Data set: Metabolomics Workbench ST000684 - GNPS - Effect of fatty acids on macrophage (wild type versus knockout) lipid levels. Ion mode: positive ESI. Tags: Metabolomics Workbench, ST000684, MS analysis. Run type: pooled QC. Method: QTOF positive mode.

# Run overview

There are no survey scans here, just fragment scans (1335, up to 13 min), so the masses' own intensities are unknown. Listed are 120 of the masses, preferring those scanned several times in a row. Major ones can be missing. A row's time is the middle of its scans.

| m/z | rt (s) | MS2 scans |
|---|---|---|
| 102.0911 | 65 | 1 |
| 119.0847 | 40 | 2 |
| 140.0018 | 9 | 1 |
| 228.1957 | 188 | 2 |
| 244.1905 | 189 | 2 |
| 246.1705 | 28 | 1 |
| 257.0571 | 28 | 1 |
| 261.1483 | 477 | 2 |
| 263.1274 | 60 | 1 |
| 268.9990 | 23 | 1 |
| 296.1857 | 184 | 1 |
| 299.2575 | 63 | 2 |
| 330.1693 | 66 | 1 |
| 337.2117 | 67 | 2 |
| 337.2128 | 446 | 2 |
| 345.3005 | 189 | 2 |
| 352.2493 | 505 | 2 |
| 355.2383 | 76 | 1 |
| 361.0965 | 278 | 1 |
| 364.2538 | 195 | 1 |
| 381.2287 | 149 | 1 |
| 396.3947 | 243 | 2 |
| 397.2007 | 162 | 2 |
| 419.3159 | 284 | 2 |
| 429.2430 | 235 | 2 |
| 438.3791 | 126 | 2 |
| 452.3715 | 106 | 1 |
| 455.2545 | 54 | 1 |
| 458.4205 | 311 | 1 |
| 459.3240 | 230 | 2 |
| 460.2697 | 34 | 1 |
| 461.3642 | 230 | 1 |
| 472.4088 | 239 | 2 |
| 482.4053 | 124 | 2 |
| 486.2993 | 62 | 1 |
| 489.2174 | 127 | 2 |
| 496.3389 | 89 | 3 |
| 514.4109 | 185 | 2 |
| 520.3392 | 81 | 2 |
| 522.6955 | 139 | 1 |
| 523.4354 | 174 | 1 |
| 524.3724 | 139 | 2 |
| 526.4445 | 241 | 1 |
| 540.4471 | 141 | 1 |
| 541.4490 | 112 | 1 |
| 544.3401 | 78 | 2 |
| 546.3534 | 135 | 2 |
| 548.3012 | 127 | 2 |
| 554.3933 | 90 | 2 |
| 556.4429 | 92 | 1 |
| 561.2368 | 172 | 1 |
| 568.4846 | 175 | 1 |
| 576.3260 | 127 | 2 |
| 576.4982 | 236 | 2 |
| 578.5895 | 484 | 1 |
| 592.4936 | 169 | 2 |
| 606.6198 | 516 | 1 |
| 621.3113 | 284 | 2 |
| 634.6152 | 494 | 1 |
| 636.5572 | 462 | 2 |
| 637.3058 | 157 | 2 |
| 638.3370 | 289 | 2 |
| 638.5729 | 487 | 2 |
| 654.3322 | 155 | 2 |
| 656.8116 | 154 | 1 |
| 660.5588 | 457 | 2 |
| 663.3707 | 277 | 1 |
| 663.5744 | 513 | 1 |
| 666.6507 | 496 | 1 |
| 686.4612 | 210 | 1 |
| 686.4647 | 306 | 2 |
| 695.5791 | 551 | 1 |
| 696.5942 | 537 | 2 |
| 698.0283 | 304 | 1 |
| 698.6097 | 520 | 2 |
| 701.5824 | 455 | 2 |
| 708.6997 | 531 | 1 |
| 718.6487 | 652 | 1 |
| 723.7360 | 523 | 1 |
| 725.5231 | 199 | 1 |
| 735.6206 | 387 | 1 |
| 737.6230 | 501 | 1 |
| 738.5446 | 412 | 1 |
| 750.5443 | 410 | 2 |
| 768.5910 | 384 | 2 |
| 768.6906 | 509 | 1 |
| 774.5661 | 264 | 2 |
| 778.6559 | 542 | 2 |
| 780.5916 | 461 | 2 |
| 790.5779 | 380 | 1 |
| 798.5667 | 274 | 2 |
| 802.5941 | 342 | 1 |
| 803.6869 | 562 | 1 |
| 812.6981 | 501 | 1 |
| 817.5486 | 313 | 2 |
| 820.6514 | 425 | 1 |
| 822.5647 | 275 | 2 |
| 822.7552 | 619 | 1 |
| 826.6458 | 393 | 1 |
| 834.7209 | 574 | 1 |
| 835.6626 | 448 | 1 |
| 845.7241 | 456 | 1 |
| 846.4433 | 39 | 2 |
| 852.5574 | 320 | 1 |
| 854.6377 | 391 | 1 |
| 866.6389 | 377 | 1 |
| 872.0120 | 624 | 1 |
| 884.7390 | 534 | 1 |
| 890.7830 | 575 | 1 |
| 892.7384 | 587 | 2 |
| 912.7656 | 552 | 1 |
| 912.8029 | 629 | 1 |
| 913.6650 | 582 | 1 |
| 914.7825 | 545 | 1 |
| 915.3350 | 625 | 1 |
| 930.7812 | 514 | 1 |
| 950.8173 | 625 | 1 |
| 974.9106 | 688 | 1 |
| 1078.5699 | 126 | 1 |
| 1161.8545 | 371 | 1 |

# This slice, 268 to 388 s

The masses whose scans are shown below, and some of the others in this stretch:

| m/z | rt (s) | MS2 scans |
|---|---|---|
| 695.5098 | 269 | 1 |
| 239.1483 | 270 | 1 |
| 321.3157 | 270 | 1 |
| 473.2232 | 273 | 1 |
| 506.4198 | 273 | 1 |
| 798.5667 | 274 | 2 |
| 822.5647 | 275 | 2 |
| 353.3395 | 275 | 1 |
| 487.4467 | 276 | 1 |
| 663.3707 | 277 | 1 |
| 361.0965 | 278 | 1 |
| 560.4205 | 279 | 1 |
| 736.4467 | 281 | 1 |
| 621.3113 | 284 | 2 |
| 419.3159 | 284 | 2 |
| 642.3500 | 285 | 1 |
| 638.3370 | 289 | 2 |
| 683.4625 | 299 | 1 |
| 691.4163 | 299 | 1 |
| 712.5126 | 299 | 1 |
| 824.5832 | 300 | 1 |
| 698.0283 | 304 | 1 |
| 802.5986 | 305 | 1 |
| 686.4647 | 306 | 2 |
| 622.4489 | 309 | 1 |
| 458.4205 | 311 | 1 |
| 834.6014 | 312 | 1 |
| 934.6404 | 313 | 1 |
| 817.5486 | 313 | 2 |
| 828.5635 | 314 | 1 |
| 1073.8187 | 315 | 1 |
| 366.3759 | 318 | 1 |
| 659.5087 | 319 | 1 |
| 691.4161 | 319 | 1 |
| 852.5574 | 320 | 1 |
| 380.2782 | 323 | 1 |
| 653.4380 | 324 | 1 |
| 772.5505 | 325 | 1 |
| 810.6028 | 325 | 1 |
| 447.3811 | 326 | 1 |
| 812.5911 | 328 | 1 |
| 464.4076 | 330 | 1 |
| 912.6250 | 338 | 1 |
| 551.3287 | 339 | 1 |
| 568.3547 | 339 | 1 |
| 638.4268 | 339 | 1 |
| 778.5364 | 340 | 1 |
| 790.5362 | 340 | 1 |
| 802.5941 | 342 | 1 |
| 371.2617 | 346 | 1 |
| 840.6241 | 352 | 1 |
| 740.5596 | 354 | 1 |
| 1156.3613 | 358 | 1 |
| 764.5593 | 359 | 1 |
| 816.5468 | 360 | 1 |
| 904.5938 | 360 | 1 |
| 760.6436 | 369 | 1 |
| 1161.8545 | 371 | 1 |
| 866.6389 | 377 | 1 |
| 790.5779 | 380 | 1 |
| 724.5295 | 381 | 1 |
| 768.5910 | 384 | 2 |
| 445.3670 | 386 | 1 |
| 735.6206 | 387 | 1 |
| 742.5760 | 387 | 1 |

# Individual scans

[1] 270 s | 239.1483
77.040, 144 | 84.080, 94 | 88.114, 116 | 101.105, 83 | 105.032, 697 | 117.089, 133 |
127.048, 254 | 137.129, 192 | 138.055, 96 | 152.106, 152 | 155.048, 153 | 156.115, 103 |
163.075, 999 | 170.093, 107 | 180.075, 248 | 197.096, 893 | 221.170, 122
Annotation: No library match. No formula scored well. Precursor loses C3H9N to 180.075. Low-mass fragments fit 84.080 C5H10N+.

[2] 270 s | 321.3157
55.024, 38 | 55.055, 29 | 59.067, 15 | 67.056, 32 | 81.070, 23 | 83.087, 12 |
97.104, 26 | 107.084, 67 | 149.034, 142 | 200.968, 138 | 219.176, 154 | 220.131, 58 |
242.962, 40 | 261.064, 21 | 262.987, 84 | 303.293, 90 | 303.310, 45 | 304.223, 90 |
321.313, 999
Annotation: The ion is C22H41O+. A better scan would help confirm this.

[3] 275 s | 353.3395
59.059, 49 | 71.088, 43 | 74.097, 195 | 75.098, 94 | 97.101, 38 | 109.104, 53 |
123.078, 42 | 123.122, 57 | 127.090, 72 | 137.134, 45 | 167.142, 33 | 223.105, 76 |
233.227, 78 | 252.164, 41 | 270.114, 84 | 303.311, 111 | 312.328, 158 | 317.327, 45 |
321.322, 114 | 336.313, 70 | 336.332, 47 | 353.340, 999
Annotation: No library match. No formula scored well. Precursor loses NH3 to 336.313. Low-mass fragments fit 97.101 C7H13+, 74.097 C4H12N+.

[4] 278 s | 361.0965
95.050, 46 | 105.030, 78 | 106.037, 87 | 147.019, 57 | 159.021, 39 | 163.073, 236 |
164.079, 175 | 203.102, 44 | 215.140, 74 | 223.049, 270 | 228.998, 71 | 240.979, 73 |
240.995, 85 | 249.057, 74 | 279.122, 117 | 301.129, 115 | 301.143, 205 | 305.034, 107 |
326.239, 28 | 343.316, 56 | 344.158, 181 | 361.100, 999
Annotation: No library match. No formula scored well. Precursor loses C4H8 to 305.034. Low-mass fragments fit 95.050 C6H7O+.

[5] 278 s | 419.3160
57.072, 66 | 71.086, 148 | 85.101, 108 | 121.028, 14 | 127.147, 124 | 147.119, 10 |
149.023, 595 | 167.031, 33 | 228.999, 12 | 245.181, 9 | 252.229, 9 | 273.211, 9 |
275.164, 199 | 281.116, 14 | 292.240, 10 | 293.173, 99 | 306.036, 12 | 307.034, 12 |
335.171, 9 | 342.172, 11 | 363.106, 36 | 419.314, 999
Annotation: Likely Diisononyl phthalate, CC(C)CCCCCCOC(=O)c1ccccc1C(=O)OCCCCCCC(C)C or a close isomer (C26H42O4, [M+H]+). Confidence 0.76. Class: Benzene and substituted derivatives.
Annotated peaks:
  m/z 71.086 C5H11+
  m/z 85.101 C6H13+
  m/z 127.147 C9H19+
  m/z 149.023 C8H5O3+
  m/z 275.164 C17H23O3+
  m/z 293.173 C17H25O4+
  m/z 419.314 precursor

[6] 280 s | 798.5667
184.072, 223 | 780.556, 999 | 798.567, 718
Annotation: Ion C44H81NO9P+, likely [M+H]+ of C44H80NO9P; structure open. Confidence 0.73.
Annotated peaks:
  m/z 184.072 C5H15NO4P+
  m/z 780.556 C44H79NO8P+ loss of H2O
  m/z 798.567 precursor

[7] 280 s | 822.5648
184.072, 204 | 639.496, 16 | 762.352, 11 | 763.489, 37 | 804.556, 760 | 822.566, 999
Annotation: Probably PC 38:6;O, C46H80NO9P, as [M+H]+. Confidence 0.83.
Annotated peaks:
  m/z 184.072 C5H15NO4P+
  m/z 763.489 C43H72O9P+ loss of C3H9N
  m/z 804.556 C46H79NO8P+ loss of H2O
  m/z 822.566 precursor

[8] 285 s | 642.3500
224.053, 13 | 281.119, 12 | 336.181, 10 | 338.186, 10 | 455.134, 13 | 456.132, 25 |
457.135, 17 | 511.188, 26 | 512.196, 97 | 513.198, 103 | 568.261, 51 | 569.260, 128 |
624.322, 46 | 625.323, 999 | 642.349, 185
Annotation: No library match. No formula scored well. Precursor loses NH3 to 625.323.

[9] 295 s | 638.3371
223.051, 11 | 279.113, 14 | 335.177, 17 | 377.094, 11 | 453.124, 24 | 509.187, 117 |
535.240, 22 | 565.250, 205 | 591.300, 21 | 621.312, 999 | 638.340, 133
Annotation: Tentative composition C33H54NO7P2+. Confidence 0.59.
Chance of each structure for C33H50O7P2 [M+NH4]+:
  CC(C)(C)c1ccc(OP2OCC3(CO2)COP(=O)(Oc2ccc(C(C)(C)C)cc2C(C)(C)C)OC3)c(C(C)(C)C)c1 0.39
  none of these 0.61
Annotated peaks:
  m/z 509.187 C25H35O7P2+
  m/z 565.250 C29H43O7P2+ loss of C4H11N
  m/z 621.312 C33H51O7P2+ loss of NH3
  m/z 638.340 precursor

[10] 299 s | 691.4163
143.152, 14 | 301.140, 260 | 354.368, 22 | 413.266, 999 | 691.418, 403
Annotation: Tentative composition C40H60NaO8+. A better scan would help confirm this. Confidence 0.67.
Annotated peaks:
  m/z 301.140 C16H22NaO4+
  m/z 691.418 precursor

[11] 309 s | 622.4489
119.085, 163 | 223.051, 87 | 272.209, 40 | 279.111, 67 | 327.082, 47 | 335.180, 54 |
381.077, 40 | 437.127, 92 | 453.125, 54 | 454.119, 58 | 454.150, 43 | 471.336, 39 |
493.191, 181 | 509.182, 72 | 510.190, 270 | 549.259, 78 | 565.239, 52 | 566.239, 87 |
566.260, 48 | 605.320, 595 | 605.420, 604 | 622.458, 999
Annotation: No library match. No formula scored well. Precursor loses NH3 to 605.420. Low-mass fragments fit 119.085 C9H11+.

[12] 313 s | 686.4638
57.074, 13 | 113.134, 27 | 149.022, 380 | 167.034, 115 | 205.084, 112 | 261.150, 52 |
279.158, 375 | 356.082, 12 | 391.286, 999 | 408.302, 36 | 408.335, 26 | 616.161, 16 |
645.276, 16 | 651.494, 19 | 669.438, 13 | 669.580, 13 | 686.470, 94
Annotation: Tentative composition C40H64NO8+. Another ion of the same compound would help confirm this. Confidence 0.57.
Annotated peaks:
  m/z 167.034 C8H7O4+
  m/z 279.158 C16H23O4+
  m/z 391.286 C27H37NO+•
  m/z 686.470 precursor

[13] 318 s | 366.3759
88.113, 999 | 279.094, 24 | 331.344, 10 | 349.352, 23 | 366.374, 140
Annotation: Tentatively N-pentylnonadec-9-enamide, CCCCCCCCCC=CCCCCCCCC(=O)NCCCCC or a related isomer (C24H47NO, [M+H]+). Confidence 0.51.
Chance of each structure for C24H47NO [M+H]+:
  N-pentylnonadec-9-enamide, CCCCCCCCCC=CCCCCCCCC(=O)NCCCCC 0.16
  none of these 0.84
Annotated peaks:
  m/z 88.113 C5H14N+
  m/z 366.374 precursor

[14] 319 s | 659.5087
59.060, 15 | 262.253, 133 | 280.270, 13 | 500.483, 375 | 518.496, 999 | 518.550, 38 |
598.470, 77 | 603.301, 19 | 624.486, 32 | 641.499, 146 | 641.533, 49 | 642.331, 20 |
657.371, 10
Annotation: Tentatively the lipid PE-Cer 34:2;O2 (C36H71N2O6P, [M+H]+). Confidence 0.51.
Annotated peaks:
  m/z 262.253 C18H32N+
  m/z 500.483 C34H62NO+
  m/z 641.499 C36H70N2O5P+ loss of H2O

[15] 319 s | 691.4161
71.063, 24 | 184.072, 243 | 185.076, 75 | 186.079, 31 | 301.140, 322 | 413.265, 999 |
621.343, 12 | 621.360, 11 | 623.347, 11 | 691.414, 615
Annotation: Ion C40H60NaO8+, likely [M+Na]+ of C40H60O8; structure open. Confidence 0.74.
Annotated peaks:
  m/z 301.140 C16H22NaO4+
  m/z 413.265 C24H38NaO4+
  m/z 691.414 precursor

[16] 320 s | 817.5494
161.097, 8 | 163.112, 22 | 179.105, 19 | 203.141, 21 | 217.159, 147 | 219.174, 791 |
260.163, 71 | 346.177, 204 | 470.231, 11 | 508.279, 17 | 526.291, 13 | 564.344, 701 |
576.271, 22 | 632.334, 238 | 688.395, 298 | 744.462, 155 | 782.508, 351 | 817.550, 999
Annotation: Ion C48H73N4O7+, likely [M+NH4]+ of C48H69N3O7; structure open. Confidence 0.74.
Chance of each structure for C48H69N3O7 [M+NH4]+:
  CC(C)(C)c1cc(Cn2c(=O)n(Cc3cc(C(C)(C)C)c(O)c(C(C)(C)C)c3)c(=O)n(C(O)c3cc(C(C)(C)C)c(O)c(C(C)(C)C)c3)c2=O)cc(C(C)(C)C)c1O (in silico) 0.12
  CC(C)(C)c1cc(Cn2c(=O)n(Cc3cc(C(C)(C)C)c(O)c(C(C)(C)C)c3)c(=O)n(Cc3cc(C(C)(C)C)c(O)c(C(C)(C)CO)c3)c2=O)cc(C(C)(C)C)c1O (in silico) 0.04
  none of these 0.84
Annotated peaks:
  m/z 217.159 C15H21O+
  m/z 219.174 C15H23O+
  m/z 564.344 C33H46N3O5+
  m/z 632.334 C36H46N3O7+
  m/z 688.395 C40H54N3O7+
  m/z 744.462 C44H62N3O7+ loss of C4H11N
  m/z 782.508 C48H68N3O6+ loss of H2O + NH3
  m/z 817.550 precursor

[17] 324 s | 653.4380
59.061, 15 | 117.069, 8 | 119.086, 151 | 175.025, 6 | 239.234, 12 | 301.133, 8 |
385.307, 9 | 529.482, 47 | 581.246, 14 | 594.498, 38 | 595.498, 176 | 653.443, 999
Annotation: Tentative composition C40H61O7+. Another ion of the same compound would help confirm this.

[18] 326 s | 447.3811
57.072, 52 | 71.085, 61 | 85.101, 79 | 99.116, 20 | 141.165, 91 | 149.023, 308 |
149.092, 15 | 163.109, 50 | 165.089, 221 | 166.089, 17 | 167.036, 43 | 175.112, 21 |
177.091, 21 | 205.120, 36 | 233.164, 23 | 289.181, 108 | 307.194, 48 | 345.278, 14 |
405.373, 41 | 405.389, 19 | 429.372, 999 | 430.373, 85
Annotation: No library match. Candidate ion formulas, none certain: C27H52NaO3+, score 0.11. Low-mass fragments fit 85.101 C6H13+, 71.085 C5H11+.

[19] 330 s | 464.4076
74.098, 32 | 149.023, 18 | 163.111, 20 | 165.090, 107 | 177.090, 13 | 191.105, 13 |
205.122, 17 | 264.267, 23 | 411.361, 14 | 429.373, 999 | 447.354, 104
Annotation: Ion C29H54NO3+, likely [M+NH4]+ of C29H50O3; structure open. Confidence 0.86.
Annotated peaks:
  m/z 165.090 C10H13O2+
  m/z 429.373 C29H49O2+ loss of H2O + NH3

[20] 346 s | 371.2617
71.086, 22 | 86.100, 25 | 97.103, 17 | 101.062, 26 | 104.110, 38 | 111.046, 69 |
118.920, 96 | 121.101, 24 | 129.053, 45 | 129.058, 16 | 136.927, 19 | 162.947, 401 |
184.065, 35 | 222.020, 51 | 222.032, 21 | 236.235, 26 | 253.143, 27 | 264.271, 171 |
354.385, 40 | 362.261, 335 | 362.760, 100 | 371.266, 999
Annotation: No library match. No formula scored well. Low-mass fragments fit 121.101 C9H13+, 71.086 C5H11+.

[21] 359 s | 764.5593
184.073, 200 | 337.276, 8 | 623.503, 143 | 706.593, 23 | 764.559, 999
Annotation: Tentative composition C44H79NO7P+. Another ion of the same compound would help confirm this. Confidence 0.58.
Annotated peaks:
  m/z 184.073 C5H15NO4P+
  m/z 764.559 precursor

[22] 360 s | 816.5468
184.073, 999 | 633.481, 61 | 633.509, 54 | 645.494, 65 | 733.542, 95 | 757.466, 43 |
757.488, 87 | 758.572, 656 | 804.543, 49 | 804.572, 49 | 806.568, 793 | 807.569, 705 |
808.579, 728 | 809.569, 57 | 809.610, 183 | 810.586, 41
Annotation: Tentative composition C45H80NNaO8P+. A better scan would help confirm this.

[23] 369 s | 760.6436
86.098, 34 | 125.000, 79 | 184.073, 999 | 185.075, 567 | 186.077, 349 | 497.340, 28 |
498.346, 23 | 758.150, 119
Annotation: Lipid SM 38:1;O2 (C43H87N2O6P, [M+H]+); chains and positions are not fixed. The selected precursor is its M+1 isotope peak. Confidence 0.91.

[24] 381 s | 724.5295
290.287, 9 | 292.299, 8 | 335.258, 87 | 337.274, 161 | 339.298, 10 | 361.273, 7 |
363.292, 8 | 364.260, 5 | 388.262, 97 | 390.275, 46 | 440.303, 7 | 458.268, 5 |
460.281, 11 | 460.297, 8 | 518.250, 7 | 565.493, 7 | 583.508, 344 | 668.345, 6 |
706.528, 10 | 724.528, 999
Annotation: Tentatively the lipid PE O-36:5 (C41H74NO7P, [M+H]+). Confidence 0.60.
Annotated peaks:
  m/z 335.258 C21H35O3+
  m/z 337.274 C21H37O3+
  m/z 390.275 C20H41NO4P+
  m/z 583.508 C39H67O3+
  m/z 724.528 precursor

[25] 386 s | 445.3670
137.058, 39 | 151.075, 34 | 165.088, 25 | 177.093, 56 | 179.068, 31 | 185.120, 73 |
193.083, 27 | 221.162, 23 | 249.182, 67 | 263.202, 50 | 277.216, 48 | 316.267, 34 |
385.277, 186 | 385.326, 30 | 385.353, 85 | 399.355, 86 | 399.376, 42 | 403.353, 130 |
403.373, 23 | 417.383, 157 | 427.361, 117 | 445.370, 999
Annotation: The ion is C29H49O3+. A better scan would help confirm this.

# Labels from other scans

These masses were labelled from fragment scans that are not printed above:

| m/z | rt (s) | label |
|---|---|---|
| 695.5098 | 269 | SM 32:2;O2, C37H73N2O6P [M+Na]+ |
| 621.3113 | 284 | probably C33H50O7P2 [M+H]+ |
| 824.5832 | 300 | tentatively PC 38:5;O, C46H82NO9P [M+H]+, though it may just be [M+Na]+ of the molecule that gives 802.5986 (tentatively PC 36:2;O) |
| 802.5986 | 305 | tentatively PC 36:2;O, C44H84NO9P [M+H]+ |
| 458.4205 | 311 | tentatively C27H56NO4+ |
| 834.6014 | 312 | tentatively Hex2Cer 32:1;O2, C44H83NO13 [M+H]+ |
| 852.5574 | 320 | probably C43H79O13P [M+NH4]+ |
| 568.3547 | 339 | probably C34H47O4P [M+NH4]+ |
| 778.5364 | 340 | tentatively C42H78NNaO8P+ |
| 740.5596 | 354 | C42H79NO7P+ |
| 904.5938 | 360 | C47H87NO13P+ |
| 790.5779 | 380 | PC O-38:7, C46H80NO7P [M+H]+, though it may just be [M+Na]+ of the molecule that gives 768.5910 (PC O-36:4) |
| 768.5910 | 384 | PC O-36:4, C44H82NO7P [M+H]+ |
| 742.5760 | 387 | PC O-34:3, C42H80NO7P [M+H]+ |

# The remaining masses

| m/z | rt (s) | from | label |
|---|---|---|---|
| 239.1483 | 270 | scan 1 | unknown |
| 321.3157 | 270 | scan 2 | probably C22H41O+ |
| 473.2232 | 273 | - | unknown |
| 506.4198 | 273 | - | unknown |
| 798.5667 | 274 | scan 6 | probably C44H80NO9P [M+H]+ |
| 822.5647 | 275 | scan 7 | likely PC 38:6;O, C46H80NO9P [M+H]+ |
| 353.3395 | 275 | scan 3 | unknown |
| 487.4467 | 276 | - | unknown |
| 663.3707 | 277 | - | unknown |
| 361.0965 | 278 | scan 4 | unknown |
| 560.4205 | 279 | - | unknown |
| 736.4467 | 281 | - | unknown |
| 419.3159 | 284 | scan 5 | likely Diisononyl phthalate or an isomer, C26H42O4 [M+H]+, usually a lab contaminant |
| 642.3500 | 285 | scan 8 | unknown |
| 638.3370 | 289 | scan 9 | tentatively C33H54NO7P2+ |
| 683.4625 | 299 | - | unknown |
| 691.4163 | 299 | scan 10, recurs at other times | tentatively C40H60NaO8+ (perhaps background, or a peak's tail) |
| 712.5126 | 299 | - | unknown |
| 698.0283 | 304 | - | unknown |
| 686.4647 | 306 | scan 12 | tentatively C40H64NO8+ |
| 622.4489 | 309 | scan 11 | unknown |
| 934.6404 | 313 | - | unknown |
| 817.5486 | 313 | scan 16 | probably C48H69N3O7 [M+NH4]+ |
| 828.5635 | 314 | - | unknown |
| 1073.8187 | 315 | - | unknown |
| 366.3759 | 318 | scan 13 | tentatively N-pentylnonadec-9-enamide or an isomer, C24H47NO [M+H]+ |
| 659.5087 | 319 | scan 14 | tentatively PE-Cer 34:2;O2, C36H71N2O6P [M+H]+ |
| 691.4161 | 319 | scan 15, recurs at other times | probably C40H60O8 [M+Na]+ (perhaps background, or a peak's tail) |
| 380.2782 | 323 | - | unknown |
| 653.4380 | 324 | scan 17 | tentatively C40H61O7+ |
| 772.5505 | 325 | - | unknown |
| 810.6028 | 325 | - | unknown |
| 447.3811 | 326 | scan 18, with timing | probably [M+H]+ of the molecule that gives 464.4076 (C29H50O3) |
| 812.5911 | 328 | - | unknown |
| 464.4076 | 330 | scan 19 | probably C29H50O3 [M+NH4]+ |
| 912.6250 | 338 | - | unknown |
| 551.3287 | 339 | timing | probably [M+H]+ of the molecule that gives 568.3547 (C34H47O4P) |
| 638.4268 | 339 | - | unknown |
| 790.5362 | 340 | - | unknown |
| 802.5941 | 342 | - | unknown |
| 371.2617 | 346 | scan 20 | unknown |
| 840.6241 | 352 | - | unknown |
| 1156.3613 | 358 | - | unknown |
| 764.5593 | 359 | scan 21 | tentatively C44H79NO7P+ |
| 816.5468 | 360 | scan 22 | tentatively C45H80NNaO8P+ |
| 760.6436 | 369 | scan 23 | perhaps an isotope peak of C43H88N2O6P+ |
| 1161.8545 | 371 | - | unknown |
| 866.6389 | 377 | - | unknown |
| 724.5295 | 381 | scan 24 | tentatively PE O-36:5, C41H74NO7P [M+H]+ |
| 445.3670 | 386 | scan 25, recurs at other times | probably C29H49O3+ (perhaps background, or a peak's tail) |
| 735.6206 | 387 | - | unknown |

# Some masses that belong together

- At 330 s, 2 masses probably come from one molecule, C29H50O3: 464.4076 [M+NH4]+ and 447.3811 [M+H]+.
- At 339 s, 2 masses probably come from one molecule, C34H47O4P: 568.3547 [M+NH4]+ and 551.3287 [M+H]+.